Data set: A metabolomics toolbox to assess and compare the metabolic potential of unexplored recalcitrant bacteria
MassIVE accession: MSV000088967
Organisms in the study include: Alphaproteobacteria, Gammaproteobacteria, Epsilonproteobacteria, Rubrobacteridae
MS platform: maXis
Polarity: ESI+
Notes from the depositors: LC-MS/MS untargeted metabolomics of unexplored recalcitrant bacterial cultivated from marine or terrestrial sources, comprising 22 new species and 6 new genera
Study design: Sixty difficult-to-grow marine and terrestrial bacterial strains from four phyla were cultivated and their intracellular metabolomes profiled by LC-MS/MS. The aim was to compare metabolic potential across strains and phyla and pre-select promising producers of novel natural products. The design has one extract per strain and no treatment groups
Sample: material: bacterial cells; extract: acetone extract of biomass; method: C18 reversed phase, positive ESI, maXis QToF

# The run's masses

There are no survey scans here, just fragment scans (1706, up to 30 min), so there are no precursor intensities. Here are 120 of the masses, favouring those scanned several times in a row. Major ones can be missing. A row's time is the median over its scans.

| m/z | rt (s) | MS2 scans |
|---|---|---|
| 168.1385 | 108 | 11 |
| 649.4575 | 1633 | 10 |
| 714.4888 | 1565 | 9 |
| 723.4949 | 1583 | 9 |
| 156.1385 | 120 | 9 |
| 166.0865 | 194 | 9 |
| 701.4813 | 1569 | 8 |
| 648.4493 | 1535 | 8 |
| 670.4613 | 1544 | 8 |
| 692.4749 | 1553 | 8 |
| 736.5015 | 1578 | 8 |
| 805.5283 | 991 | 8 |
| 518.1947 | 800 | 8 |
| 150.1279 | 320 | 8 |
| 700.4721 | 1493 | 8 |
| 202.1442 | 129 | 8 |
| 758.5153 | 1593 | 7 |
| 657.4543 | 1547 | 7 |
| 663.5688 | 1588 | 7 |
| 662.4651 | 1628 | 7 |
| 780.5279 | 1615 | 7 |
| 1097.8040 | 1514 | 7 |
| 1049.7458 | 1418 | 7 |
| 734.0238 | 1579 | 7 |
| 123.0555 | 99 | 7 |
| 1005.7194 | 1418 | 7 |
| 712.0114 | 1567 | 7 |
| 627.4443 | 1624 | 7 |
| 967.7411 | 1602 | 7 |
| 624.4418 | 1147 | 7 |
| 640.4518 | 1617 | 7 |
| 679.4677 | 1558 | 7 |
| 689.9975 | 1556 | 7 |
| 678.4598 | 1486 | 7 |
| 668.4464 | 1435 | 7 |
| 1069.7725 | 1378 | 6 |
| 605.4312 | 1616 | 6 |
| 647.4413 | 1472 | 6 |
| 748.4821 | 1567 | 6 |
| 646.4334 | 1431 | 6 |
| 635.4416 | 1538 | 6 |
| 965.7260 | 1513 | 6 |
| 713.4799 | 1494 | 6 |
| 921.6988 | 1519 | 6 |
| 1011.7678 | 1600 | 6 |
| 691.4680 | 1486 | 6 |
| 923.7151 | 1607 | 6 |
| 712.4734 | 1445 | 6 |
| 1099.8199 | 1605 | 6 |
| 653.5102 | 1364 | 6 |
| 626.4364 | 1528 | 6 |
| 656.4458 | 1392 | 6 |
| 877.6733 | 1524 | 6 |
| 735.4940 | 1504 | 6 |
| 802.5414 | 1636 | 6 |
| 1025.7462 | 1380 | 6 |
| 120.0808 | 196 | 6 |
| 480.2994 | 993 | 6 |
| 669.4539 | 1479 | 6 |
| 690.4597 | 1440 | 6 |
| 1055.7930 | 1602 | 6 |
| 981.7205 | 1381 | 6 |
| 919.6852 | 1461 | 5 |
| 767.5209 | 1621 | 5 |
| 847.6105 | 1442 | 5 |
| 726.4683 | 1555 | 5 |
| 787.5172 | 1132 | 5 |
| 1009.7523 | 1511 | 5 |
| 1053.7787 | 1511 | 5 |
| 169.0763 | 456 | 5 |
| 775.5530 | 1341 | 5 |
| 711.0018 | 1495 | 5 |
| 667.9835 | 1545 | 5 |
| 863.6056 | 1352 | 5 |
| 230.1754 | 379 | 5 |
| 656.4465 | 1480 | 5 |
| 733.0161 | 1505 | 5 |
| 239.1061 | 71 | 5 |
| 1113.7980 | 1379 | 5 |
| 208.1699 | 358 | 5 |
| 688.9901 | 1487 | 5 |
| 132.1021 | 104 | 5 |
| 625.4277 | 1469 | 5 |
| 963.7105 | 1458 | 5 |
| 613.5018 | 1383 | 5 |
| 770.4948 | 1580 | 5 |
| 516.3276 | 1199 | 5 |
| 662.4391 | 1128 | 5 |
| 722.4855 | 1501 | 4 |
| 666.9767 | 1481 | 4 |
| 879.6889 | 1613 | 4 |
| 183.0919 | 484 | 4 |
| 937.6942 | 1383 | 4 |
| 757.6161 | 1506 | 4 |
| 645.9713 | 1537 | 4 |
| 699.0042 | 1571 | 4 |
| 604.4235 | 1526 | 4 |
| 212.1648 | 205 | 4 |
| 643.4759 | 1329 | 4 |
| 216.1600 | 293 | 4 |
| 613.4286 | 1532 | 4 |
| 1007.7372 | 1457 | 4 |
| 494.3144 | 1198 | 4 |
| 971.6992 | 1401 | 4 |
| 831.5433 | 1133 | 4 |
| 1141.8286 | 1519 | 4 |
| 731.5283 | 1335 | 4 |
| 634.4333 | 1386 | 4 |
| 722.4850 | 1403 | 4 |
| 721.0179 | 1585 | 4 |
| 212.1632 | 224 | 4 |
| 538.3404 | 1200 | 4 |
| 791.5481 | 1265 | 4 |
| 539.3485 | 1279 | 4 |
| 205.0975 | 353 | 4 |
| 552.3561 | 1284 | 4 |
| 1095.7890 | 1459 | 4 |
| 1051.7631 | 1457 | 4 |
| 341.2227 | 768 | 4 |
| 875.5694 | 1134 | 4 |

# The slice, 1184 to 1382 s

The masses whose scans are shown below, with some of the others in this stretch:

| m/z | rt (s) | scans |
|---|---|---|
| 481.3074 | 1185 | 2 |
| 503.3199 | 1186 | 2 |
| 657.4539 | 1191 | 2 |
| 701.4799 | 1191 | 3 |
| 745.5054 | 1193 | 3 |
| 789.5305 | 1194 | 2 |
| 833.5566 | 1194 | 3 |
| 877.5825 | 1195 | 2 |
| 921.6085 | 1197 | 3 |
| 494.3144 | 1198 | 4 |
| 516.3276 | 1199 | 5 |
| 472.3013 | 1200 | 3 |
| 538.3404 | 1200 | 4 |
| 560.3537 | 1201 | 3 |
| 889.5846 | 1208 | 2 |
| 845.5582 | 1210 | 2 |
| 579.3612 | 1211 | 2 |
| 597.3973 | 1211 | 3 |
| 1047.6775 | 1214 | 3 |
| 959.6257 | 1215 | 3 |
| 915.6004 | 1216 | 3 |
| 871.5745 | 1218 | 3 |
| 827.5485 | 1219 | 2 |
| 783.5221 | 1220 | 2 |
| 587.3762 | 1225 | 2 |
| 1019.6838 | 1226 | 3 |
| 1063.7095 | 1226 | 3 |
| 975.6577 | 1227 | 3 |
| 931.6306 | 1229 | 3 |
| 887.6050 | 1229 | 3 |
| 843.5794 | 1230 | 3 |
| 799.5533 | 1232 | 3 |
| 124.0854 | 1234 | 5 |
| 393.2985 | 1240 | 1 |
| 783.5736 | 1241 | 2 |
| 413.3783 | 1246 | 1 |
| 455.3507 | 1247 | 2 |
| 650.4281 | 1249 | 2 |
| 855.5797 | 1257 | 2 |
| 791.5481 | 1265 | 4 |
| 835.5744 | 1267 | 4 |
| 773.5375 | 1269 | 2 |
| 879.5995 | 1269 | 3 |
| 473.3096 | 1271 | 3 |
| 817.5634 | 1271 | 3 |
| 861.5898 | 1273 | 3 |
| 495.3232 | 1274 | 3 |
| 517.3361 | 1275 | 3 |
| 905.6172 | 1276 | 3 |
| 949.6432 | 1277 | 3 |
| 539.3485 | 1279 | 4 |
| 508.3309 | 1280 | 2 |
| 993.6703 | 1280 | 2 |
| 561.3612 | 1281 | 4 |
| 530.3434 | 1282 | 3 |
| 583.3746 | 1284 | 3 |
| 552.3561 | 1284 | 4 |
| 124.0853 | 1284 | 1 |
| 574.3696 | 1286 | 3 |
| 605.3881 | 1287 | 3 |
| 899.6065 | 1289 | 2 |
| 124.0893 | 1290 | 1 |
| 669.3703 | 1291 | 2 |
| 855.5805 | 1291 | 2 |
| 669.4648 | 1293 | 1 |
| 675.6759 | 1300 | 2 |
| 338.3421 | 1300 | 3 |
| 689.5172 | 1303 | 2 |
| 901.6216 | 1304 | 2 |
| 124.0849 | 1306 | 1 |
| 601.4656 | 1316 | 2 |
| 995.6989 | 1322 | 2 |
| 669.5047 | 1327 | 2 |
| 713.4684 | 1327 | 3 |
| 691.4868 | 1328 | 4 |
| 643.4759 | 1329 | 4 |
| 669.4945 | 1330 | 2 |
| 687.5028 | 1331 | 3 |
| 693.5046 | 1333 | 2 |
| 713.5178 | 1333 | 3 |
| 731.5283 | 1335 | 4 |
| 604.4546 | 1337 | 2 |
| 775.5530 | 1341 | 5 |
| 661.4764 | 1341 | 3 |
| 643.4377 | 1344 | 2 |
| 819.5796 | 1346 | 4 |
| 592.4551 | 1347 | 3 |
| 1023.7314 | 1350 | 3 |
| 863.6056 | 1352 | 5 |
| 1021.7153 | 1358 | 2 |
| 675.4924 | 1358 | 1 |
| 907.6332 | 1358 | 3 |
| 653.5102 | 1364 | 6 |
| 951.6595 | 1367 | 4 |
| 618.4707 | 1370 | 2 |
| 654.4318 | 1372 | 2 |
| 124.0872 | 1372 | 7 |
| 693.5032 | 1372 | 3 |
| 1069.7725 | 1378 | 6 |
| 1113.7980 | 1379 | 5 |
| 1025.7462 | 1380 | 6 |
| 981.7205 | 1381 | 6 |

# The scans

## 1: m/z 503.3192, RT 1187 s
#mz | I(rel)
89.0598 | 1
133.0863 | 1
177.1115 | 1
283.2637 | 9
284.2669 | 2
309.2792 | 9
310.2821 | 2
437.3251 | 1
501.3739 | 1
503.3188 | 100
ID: Small ions: 89.0598 C4H9O2+.

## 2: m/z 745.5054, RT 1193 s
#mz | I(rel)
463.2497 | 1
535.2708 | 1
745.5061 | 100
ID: Likely formula C38H74O12 ([M+Na]+, ion C38H74NaO12+). This ion alone may not settle the call.
Assigned peaks:
745.5061 = C38H74NaO12+ precursor
535.2708 = C23H44NaO12+
463.2497 = C20H40NaO10+

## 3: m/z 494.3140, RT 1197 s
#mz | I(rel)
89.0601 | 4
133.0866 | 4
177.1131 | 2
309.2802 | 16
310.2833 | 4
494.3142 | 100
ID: Small ions: 133.0866 C6H13O3+, 89.0601 C4H9O2+. Possible markers: 133.0866 (polyethylene glycol unit), 89.0601 (polyethylene glycol unit).

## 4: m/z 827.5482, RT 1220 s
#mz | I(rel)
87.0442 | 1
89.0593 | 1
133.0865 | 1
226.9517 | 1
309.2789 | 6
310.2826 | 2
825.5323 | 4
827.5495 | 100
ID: Small ions: 89.0593 C4H9O2+, 87.0442 C4H7O2+.

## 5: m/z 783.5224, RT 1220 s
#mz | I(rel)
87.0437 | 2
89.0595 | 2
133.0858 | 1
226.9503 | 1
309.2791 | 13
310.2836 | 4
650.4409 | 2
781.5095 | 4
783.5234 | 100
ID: Small ions: 89.0595 C4H9O2+, 87.0437 C4H7O2+.

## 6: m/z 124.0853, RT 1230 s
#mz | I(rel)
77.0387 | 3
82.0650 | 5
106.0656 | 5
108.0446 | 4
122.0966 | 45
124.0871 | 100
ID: Small ions: 82.0650 C5H8N+, 77.0387 C6H5+.

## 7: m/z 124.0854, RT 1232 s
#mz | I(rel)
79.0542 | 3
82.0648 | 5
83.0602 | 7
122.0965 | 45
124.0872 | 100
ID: Likely formula C6H9N3 ([M+H]+, ion C6H10N3+).

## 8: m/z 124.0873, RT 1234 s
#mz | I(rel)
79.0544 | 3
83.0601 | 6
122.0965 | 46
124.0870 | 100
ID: Tentative composition C6H10N3+.

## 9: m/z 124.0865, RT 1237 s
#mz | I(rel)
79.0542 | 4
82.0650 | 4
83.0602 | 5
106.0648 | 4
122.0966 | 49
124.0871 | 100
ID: Likely formula C6H9N3 ([M+H]+, ion C6H10N3+).

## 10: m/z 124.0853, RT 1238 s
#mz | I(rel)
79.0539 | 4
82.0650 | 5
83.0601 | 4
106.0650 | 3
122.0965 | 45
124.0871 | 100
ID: Likely formula C6H9N3 ([M+H]+, ion C6H10N3+).

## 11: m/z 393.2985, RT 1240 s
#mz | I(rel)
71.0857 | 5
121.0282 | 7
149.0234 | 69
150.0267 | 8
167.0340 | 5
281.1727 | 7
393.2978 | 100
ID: Likely formula C22H42O4 ([M+Na]+, ion C22H42NaO4+).

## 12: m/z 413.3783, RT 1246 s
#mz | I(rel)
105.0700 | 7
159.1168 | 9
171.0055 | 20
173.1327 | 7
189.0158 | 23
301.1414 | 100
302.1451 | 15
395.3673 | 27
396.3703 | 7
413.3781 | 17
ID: Losses from the precursor: H2O to 395.3673. Small ions: 173.1327 C13H17+, 159.1168 C12H15+, 105.0700 C8H9+.

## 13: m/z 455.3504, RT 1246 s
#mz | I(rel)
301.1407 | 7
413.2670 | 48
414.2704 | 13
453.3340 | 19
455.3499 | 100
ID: Tentative composition C30H47O3+. The call may need more than this one scan.

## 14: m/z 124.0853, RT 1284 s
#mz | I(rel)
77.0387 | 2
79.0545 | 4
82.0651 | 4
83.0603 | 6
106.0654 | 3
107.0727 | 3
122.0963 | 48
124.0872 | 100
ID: Small ions: 83.0603 C4H7N2+, 82.0651 C5H8N+, 79.0545 C6H7+.

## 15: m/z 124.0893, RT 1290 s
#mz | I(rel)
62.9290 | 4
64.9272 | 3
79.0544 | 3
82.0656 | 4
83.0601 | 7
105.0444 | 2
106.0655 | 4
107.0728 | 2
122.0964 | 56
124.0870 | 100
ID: Small ions: 82.0656 C5H8N+, 79.0544 C6H7+.

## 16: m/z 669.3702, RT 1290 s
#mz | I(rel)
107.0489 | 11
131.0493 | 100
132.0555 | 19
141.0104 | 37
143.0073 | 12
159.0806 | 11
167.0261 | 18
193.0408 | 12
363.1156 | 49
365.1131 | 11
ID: No confident match or formula.

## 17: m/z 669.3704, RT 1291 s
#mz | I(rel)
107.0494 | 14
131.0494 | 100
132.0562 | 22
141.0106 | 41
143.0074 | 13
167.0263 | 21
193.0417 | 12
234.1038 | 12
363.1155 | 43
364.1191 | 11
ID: No confident match or formula.

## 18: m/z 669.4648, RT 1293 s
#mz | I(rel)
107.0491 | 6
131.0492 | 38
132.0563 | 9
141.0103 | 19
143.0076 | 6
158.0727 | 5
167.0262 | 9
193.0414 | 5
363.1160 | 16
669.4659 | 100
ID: No annotation.

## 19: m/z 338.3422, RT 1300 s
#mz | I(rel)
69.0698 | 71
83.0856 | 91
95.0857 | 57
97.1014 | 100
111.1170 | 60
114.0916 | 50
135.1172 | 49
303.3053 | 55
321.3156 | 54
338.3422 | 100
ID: Lipid FA 22:1 amide (C22H43NO, [M+H]+), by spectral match. Class: fatty acid amide.
Assigned peaks:
338.3422 = C22H44NO+ precursor
321.3156 = C22H41O+ (loss of NH3)
303.3053 = C22H39+ (loss of H2O + NH3)
135.1172 = C10H15+
114.0916 = C6H12NO+
111.1170 = C8H15+
97.1014 = C7H13+
95.0857 = C7H11+
83.0856 = C6H11+
69.0698 = C5H9+

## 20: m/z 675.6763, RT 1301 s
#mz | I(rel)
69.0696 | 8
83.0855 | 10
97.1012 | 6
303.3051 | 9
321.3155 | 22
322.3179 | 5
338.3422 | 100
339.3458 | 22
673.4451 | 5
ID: Appears at about the same time as scan 19, and the two masses fit one molecule, C22H43NO, as [M+H]+ there and [2M+H]+ here. That would make the ion C44H87N2O2+.
Assigned peaks:
338.3422 = C22H44NO+
321.3155 = C22H41O+
303.3051 = C22H39+
97.1012 = C7H13+
83.0855 = C6H11+
69.0696 = C5H9+

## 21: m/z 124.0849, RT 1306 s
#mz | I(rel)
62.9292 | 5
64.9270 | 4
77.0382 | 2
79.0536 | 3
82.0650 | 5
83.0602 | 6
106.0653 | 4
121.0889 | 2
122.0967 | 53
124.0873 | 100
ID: Small ions: 83.0602 C4H7N2+, 82.0650 C5H8N+.

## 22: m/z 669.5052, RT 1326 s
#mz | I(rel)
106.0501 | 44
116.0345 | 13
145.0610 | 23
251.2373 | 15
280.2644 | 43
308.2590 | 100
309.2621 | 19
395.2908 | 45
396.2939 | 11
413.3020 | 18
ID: Candidate ion formulas, none certain: C37H69N2O8+, score 0.90. If right, neutral C37H68N2O8, [M+H]+. If C37H69N2O8+: assigned ions: 413.3020 C22H41N2O5+, 395.2908 C22H39N2O4+, 308.2590 C19H34NO2+, 280.2644 C18H34NO+, 251.2373 C17H31O+, 145.0610 C5H9N2O3+, 116.0345 C4H6NO3+, 106.0501 C3H8NO3+.

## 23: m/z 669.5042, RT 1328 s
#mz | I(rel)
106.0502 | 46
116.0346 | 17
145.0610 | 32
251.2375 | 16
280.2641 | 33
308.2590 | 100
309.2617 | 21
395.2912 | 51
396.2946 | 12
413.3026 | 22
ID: Small ions: 116.0346 C4H6NO3+, 106.0502 C3H8NO3+.

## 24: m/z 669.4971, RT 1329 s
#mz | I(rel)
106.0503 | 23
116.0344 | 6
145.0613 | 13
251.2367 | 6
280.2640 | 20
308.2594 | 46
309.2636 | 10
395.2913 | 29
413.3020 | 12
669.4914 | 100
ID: Small ions: 116.0344 C4H6NO3+, 106.0503 C3H8NO3+.

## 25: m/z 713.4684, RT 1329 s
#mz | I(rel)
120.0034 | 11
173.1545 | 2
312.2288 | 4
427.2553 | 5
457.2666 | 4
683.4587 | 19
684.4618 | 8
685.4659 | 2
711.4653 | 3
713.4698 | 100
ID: Losses from the precursor: CH2O to 683.4587. Small ions: 173.1545 C10H21O2+.

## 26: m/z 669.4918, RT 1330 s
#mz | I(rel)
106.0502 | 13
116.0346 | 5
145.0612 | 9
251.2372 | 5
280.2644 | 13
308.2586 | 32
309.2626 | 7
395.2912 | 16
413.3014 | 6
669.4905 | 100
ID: Small ions: 116.0346 C4H6NO3+, 106.0502 C3H8NO3+.

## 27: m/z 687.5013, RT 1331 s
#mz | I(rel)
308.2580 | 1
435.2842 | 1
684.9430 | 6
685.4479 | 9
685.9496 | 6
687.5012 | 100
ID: Likely inorganic or metal-containing ion.

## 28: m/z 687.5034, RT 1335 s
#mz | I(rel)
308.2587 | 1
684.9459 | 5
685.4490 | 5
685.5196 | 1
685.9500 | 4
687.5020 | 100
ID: Likely inorganic or metal-containing ion.

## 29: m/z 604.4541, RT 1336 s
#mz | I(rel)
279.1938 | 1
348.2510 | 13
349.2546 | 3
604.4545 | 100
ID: Likely formula C34H63NO6 ([M+Na]+, ion C34H63NNaO6+).
Assigned peaks:
604.4545 = C34H63NNaO6+ precursor
348.2510 = C19H35NNaO3+
279.1938 = C15H28NaO3+

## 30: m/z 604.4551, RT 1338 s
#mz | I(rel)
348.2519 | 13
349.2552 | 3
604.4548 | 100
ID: Likely formula C34H63NO6 ([M+Na]+, ion C34H63NNaO6+).

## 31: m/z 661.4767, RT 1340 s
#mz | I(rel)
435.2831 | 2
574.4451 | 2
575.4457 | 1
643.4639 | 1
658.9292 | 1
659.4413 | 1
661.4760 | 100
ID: Likely formula C36H66N2O7 ([M+Na]+, ion C36H66N2NaO7+). Likely class: Carboxylic acids and derivatives.
Assigned peaks:
661.4760 = C36H66N2NaO7+ precursor
643.4639 = C36H64N2NaO6+ (loss of H2O)
435.2831 = C22H40N2NaO5+
Structure candidates for C36H66N2O7 [M+Na]+, most likely first:
0.17 CCCCC=CCCCCCCCC(=O)OC(CCCCCCCC)CCCCCCCC(=O)NCC(=O)NC(CO)C(=O)O
0.09 CC(C)CCCCCCCC=CCCC(=O)OC(CCCCCCCCCCC(C)C)CC(=O)NCC(=O)NC(CO)C(=O)O
0.05 CC(C)CCCCCCC=CCCC(=O)OC(CCCCCCCCCCCC(C)C)CC(=O)NCC(=O)NC(CO)C(=O)O (in silico)
0.69 none of these

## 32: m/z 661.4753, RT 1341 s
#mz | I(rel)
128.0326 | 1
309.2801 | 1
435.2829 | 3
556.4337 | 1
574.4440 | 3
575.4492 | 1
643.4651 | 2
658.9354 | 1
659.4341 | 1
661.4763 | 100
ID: Likely formula C36H66N2O7 ([M+Na]+, ion C36H66N2NaO7+). Likely class: Carboxylic acids and derivatives.
Assigned peaks:
661.4763 = C36H66N2NaO7+ precursor
643.4651 = C36H64N2NaO6+ (loss of H2O)
435.2829 = C22H40N2NaO5+
309.2801 = C20H37O2+
128.0326 = C3H7NNaO3+
Structure candidates for C36H66N2O7 [M+Na]+, most likely first:
0.17 CCCCC=CCCCCCCCC(=O)OC(CCCCCCCC)CCCCCCCC(=O)NCC(=O)NC(CO)C(=O)O
0.09 CC(C)CCCCCCCC=CCCC(=O)OC(CCCCCCCCCCC(C)C)CC(=O)NCC(=O)NC(CO)C(=O)O
0.05 CC(C)CCCCCCC=CCCC(=O)OC(CCCCCCCCCCCC(C)C)CC(=O)NCC(=O)NC(CO)C(=O)O (in silico)
0.69 none of these

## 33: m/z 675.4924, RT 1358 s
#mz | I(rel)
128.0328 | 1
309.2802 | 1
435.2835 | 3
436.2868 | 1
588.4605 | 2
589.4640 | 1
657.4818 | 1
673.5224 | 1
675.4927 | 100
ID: [M+Na]+ of C37H68N2O7; a weak lead is CC(C)CCCCCCCC=CCCC(=O)OC(CCCCCCCCCCCC(C)C)CC(=O)NCC(=O)NC(CO)C(=O)O or something close to it. Likely class: Carboxylic acids and derivatives.
Assigned peaks:
675.4927 = C37H68N2NaO7+ precursor
657.4818 = C37H66N2NaO6+ (loss of H2O)
309.2802 = C20H37O2+
128.0328 = C3H7NNaO3+
Structure candidates for C37H68N2O7 [M+Na]+, most likely first:
0.38 CC(C)CCCCCCCC=CCCC(=O)OC(CCCCCCCCCCCC(C)C)CC(=O)NCC(=O)NC(CO)C(=O)O
0.13 CCCCCC=CCCCCCCCC(=O)OC(CCCCCCCC)CCCCCCCC(=O)NCC(=O)NC(CO)C(=O)O
0.03 CCCCCC=CCCCCCCCC(=O)OC(CCCCCCC)CCCCCCCCC(=O)NCC(=O)NC(CO)C(=O)O (in silico)
0.46 none of these

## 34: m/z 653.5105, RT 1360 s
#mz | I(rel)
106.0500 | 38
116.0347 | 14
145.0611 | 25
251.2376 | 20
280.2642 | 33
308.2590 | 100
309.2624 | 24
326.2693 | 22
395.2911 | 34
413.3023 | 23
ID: Likely formula C37H68N2O7 ([M+H]+, ion C37H69N2O7+).
Assigned peaks:
413.3023 = C22H41N2O5+
395.2911 = C22H39N2O4+
326.2693 = C19H36NO3+
308.2590 = C19H34NO2+
280.2642 = C18H34NO+
251.2376 = C17H31O+
145.0611 = C5H9N2O3+
116.0347 = C4H6NO3+
106.0500 = C3H8NO3+
Structure candidates for C37H68N2O7 [M+H]+, most likely first:
0.19 CC(C)CCCCCCCC=CCCC(=O)OC(CCCCCCCCCCCC(C)C)CC(=O)NCC(=O)NC(CO)C(=O)O
0.14 CCCCCC=CCCCCCCCC(=O)OC(CCCCCCCC)CCCCCCCC(=O)NCC(=O)NC(CO)C(=O)O
0.03 CCC(C)CCCCCCCCCCC(CC(=O)NCC(=O)NC(CO)C(=O)O)OC(=O)CCC=CCCCCCCCC(C)C (in silico)
0.64 none of these

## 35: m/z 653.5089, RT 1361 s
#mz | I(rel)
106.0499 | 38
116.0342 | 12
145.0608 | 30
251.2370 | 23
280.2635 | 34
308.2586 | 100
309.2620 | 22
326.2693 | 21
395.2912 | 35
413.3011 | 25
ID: Likely formula C37H68N2O7 ([M+H]+, ion C37H69N2O7+). Likely class: Carboxylic acids and derivatives.
Assigned peaks:
413.3011 = C22H41N2O5+
395.2912 = C22H39N2O4+
326.2693 = C19H36NO3+
308.2586 = C19H34NO2+
280.2635 = C18H34NO+
251.2370 = C17H31O+
145.0608 = C5H9N2O3+
116.0342 = C4H6NO3+
106.0499 = C3H8NO3+
Structure candidates for C37H68N2O7 [M+H]+, most likely first:
0.19 CC(C)CCCCCCCC=CCCC(=O)OC(CCCCCCCCCCCC(C)C)CC(=O)NCC(=O)NC(CO)C(=O)O
0.14 CCCCCC=CCCCCCCCC(=O)OC(CCCCCCCC)CCCCCCCC(=O)NCC(=O)NC(CO)C(=O)O
0.03 CCC(C)CCCCCCCCCCC(CC(=O)NCC(=O)NC(CO)C(=O)O)OC(=O)CCC=CCCCCCCCC(C)C (in silico)
0.64 none of these

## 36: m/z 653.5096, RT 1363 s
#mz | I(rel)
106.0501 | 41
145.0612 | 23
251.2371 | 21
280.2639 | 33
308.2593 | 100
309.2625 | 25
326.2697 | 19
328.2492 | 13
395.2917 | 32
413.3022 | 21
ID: Likely formula C37H68N2O7 ([M+H]+, ion C37H69N2O7+). Likely class: Carboxylic acids and derivatives.
Assigned peaks:
413.3022 = C22H41N2O5+
395.2917 = C22H39N2O4+
328.2492 = C18H34NO4+
326.2697 = C19H36NO3+
308.2593 = C19H34NO2+
280.2639 = C18H34NO+
251.2371 = C17H31O+
145.0612 = C5H9N2O3+
106.0501 = C3H8NO3+
Structure candidates for C37H68N2O7 [M+H]+, most likely first:
0.19 CC(C)CCCCCCCC=CCCC(=O)OC(CCCCCCCCCCCC(C)C)CC(=O)NCC(=O)NC(CO)C(=O)O
0.14 CCCCCC=CCCCCCCCC(=O)OC(CCCCCCCC)CCCCCCCC(=O)NCC(=O)NC(CO)C(=O)O
0.03 CCC(C)CCCCCCCCCCC(CC(=O)NCC(=O)NC(CO)C(=O)O)OC(=O)CCC=CCCCCCCCC(C)C (in silico)
0.64 none of these

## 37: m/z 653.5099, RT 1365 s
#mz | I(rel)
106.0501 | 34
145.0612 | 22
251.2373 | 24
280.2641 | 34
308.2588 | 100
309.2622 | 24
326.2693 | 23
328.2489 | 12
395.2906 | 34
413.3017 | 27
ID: Likely formula C37H68N2O7 ([M+H]+, ion C37H69N2O7+). Likely class: Carboxylic acids and derivatives.
Assigned peaks:
413.3017 = C22H41N2O5+
395.2906 = C22H39N2O4+
328.2489 = C18H34NO4+
326.2693 = C19H36NO3+
308.2588 = C19H34NO2+
280.2641 = C18H34NO+
251.2373 = C17H31O+
145.0612 = C5H9N2O3+
106.0501 = C3H8NO3+
Structure candidates for C37H68N2O7 [M+H]+, most likely first:
0.19 CC(C)CCCCCCCC=CCCC(=O)OC(CCCCCCCCCCCC(C)C)CC(=O)NCC(=O)NC(CO)C(=O)O
0.14 CCCCCC=CCCCCCCCC(=O)OC(CCCCCCCC)CCCCCCCC(=O)NCC(=O)NC(CO)C(=O)O
0.03 CCC(C)CCCCCCCCCCC(CC(=O)NCC(=O)NC(CO)C(=O)O)OC(=O)CCC=CCCCCCCCC(C)C (in silico)
0.64 none of these

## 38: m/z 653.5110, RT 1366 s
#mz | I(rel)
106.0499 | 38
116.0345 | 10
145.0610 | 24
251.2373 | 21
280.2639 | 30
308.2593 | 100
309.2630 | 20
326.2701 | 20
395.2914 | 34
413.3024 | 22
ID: Likely formula C37H68N2O7 ([M+H]+, ion C37H69N2O7+). Likely class: Carboxylic acids and derivatives.
Assigned peaks:
413.3024 = C22H41N2O5+
395.2914 = C22H39N2O4+
326.2701 = C19H36NO3+
308.2593 = C19H34NO2+
280.2639 = C18H34NO+
251.2373 = C17H31O+
145.0610 = C5H9N2O3+
116.0345 = C4H6NO3+
106.0499 = C3H8NO3+
Structure candidates for C37H68N2O7 [M+H]+, most likely first:
0.19 CC(C)CCCCCCCC=CCCC(=O)OC(CCCCCCCCCCCC(C)C)CC(=O)NCC(=O)NC(CO)C(=O)O
0.14 CCCCCC=CCCCCCCCC(=O)OC(CCCCCCCC)CCCCCCCC(=O)NCC(=O)NC(CO)C(=O)O
0.03 CCC(C)CCCCCCCCCCC(CC(=O)NCC(=O)NC(CO)C(=O)O)OC(=O)CCC=CCCCCCCCC(C)C (in silico)
0.64 none of these

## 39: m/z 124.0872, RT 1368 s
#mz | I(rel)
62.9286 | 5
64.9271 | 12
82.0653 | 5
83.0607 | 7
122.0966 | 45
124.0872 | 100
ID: Tentative composition C6H10N3+.

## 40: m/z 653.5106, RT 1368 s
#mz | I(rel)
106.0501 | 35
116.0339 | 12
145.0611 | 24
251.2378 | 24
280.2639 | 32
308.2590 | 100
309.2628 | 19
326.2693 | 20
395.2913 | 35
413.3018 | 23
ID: Likely formula C37H68N2O7 ([M+H]+, ion C37H69N2O7+).
Assigned peaks:
413.3018 = C22H41N2O5+
395.2913 = C22H39N2O4+
326.2693 = C19H36NO3+
308.2590 = C19H34NO2+
280.2639 = C18H34NO+
251.2378 = C17H31O+
145.0611 = C5H9N2O3+
116.0339 = C4H6NO3+
106.0501 = C3H8NO3+
Structure candidates for C37H68N2O7 [M+H]+, most likely first:
0.19 CC(C)CCCCCCCC=CCCC(=O)OC(CCCCCCCCCCCC(C)C)CC(=O)NCC(=O)NC(CO)C(=O)O
0.14 CCCCCC=CCCCCCCCC(=O)OC(CCCCCCCC)CCCCCCCC(=O)NCC(=O)NC(CO)C(=O)O
0.03 CCC(C)CCCCCCCCCCC(CC(=O)NCC(=O)NC(CO)C(=O)O)OC(=O)CCC=CCCCCCCCC(C)C (in silico)
0.64 none of these

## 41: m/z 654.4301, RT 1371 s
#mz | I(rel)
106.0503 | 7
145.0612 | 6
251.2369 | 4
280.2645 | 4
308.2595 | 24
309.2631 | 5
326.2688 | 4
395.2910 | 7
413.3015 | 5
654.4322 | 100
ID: Small ions: 106.0503 C3H8NO3+.

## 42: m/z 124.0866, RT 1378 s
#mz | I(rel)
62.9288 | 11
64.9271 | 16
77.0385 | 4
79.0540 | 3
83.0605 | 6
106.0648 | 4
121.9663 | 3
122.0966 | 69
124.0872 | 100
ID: Tentative composition C6H10N3+.

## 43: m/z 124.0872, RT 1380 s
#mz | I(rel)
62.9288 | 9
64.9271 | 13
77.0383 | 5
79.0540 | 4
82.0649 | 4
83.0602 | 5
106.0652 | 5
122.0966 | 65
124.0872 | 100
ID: Tentative composition C6H10N3+. The call may need more than this one scan.

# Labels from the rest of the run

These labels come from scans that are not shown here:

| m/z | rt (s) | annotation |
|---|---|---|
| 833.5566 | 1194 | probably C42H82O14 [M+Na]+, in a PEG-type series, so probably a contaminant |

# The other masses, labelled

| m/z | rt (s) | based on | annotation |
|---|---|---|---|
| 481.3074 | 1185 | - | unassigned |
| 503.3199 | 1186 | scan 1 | unassigned |
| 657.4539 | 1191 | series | probably an ethoxylated polymer, one of a series 44.026 Da apart in neutral mass |
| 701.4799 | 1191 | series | probably an ethoxylated polymer, one of a series 44.026 Da apart in neutral mass |
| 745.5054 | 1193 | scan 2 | probably C38H74O12 [M+Na]+, in a PEG-type series, so probably a contaminant |
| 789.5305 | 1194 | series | probably an ethoxylated polymer, one of a series 44.026 Da apart in neutral mass |
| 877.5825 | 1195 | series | probably an ethoxylated polymer, one of a series 44.026 Da apart in neutral mass |
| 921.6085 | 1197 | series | probably an ethoxylated polymer, one of a series 44.026 Da apart in neutral mass |
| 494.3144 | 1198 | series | probably an ethoxylated polymer, one of a series 44.026 Da apart in neutral mass |
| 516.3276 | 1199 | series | probably an ethoxylated polymer, one of a series 44.026 Da apart in neutral mass |
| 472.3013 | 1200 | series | probably an ethoxylated polymer, one of a series 44.026 Da apart in neutral mass |
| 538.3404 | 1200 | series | probably an ethoxylated polymer, one of a series 44.026 Da apart in neutral mass |
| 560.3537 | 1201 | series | probably an ethoxylated polymer, one of a series 44.026 Da apart in neutral mass |
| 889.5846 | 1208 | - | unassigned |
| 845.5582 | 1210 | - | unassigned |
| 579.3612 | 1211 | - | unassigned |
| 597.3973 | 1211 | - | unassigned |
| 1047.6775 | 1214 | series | probably an ethoxylated polymer, one of a series 44.026 Da apart in neutral mass |
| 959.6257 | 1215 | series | probably an ethoxylated polymer, one of a series 44.026 Da apart in neutral mass |
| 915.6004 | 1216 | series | probably an ethoxylated polymer, one of a series 44.026 Da apart in neutral mass |
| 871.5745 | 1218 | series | probably an ethoxylated polymer, one of a series 44.026 Da apart in neutral mass |
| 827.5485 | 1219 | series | probably an ethoxylated polymer, one of a series 44.026 Da apart in neutral mass |
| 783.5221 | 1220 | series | probably an ethoxylated polymer, one of a series 44.026 Da apart in neutral mass |
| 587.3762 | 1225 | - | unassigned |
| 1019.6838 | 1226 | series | probably an ethoxylated polymer, one of a series 44.026 Da apart in neutral mass |
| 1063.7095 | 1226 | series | probably an ethoxylated polymer, one of a series 44.026 Da apart in neutral mass |
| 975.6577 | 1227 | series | probably an ethoxylated polymer, one of a series 44.026 Da apart in neutral mass |
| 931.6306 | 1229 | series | probably an ethoxylated polymer, one of a series 44.026 Da apart in neutral mass |
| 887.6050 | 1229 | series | probably an ethoxylated polymer, one of a series 44.026 Da apart in neutral mass |
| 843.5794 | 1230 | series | probably an ethoxylated polymer, one of a series 44.026 Da apart in neutral mass |
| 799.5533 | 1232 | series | probably an ethoxylated polymer, one of a series 44.026 Da apart in neutral mass |
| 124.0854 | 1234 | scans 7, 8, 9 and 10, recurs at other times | probably C6H9N3 [M+H]+ (perhaps background, or a peak's tail) |
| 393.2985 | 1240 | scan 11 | probably C22H42O4 [M+Na]+ |
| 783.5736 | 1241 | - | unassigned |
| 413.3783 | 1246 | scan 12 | unassigned |
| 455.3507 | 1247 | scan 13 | tentatively C30H47O3+ |
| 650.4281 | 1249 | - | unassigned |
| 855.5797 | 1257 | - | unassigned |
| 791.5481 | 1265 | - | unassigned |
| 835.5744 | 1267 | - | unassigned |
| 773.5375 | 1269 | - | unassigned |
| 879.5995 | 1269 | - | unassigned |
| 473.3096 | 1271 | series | probably an ethoxylated polymer, one of a series 44.026 Da apart in neutral mass |
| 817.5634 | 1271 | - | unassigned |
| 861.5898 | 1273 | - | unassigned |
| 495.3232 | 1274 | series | probably an ethoxylated polymer, one of a series 44.026 Da apart in neutral mass |
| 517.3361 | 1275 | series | probably an ethoxylated polymer, one of a series 44.026 Da apart in neutral mass |
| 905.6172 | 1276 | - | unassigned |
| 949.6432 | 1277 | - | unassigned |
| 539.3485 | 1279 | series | probably an ethoxylated polymer, one of a series 44.026 Da apart in neutral mass |
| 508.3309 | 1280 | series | probably an ethoxylated polymer, one of a series 44.026 Da apart in neutral mass |
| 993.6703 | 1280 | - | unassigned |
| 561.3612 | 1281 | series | probably an ethoxylated polymer, one of a series 44.026 Da apart in neutral mass |
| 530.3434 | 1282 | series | probably an ethoxylated polymer, one of a series 44.026 Da apart in neutral mass |
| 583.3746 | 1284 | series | probably an ethoxylated polymer, one of a series 44.026 Da apart in neutral mass |
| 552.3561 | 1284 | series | probably an ethoxylated polymer, one of a series 44.026 Da apart in neutral mass |
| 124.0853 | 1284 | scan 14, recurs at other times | unassigned (perhaps background, or a peak's tail) |
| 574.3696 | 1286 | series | probably an ethoxylated polymer, one of a series 44.026 Da apart in neutral mass |
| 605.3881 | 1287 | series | probably an ethoxylated polymer, one of a series 44.026 Da apart in neutral mass |
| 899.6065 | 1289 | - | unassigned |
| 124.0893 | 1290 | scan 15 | unassigned |
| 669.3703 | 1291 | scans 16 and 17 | unassigned |
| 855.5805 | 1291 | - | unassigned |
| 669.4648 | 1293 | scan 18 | unassigned |
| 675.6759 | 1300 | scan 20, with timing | probably [2M+H]+ of the molecule that gives 338.3421 (putatively FA 22:1 amide), usually a lab contaminant |
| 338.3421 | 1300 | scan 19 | putatively FA 22:1 amide, C22H43NO [M+H]+, usually a lab contaminant |
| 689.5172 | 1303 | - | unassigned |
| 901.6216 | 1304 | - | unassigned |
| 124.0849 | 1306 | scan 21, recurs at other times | unassigned (perhaps background, or a peak's tail) |
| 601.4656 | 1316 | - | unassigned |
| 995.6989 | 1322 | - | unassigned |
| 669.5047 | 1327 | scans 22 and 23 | unassigned |
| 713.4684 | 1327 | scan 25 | unassigned |
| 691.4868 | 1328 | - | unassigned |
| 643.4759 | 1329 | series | probably an ethoxylated polymer, one of a series 44.026 Da apart in neutral mass |
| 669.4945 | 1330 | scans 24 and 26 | unassigned |
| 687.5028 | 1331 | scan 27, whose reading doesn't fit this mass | probably an ethoxylated polymer, one of a series 44.026 Da apart in neutral mass |
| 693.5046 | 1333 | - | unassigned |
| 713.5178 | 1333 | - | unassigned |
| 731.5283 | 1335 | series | probably an ethoxylated polymer, one of a series 44.026 Da apart in neutral mass |
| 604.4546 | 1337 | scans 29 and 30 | probably C34H63NO6 [M+Na]+ |
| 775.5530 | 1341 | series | probably an ethoxylated polymer, one of a series 44.026 Da apart in neutral mass |
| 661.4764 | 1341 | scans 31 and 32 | probably C36H66N2O7 [M+Na]+ |
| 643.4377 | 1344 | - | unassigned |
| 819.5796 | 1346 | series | probably an ethoxylated polymer, one of a series 44.026 Da apart in neutral mass |
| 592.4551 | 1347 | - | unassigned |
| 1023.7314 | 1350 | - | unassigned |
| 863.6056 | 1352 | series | probably an ethoxylated polymer, one of a series 44.026 Da apart in neutral mass |
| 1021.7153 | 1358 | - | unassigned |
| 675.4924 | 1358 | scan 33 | tentatively CC(C)CCCCCCCC=CCCC(=O)OC(CCCCCCCCCCCC(C)C)CC(=O)NCC(=O)NC(CO)C(=O)O or an isomer, C37H68N2O7 [M+Na]+ |
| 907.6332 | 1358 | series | probably an ethoxylated polymer, one of a series 44.026 Da apart in neutral mass |
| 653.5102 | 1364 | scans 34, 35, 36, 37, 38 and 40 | probably C37H68N2O7 [M+H]+ |
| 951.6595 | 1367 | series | probably an ethoxylated polymer, one of a series 44.026 Da apart in neutral mass |
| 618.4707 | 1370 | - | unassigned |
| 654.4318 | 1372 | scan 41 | unassigned |
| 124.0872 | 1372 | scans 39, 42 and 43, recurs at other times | tentatively C6H10N3+ (perhaps background, or a peak's tail) |
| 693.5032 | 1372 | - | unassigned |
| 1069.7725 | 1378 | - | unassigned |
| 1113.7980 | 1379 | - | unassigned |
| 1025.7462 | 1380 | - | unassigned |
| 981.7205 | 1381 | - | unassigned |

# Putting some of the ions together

- At 1300 s, 2 masses probably come from one molecule, putatively FA 22:1 amide (C22H43NO), usually a lab contaminant: 338.3421 [M+H]+ and 675.6759 [2M+H]+.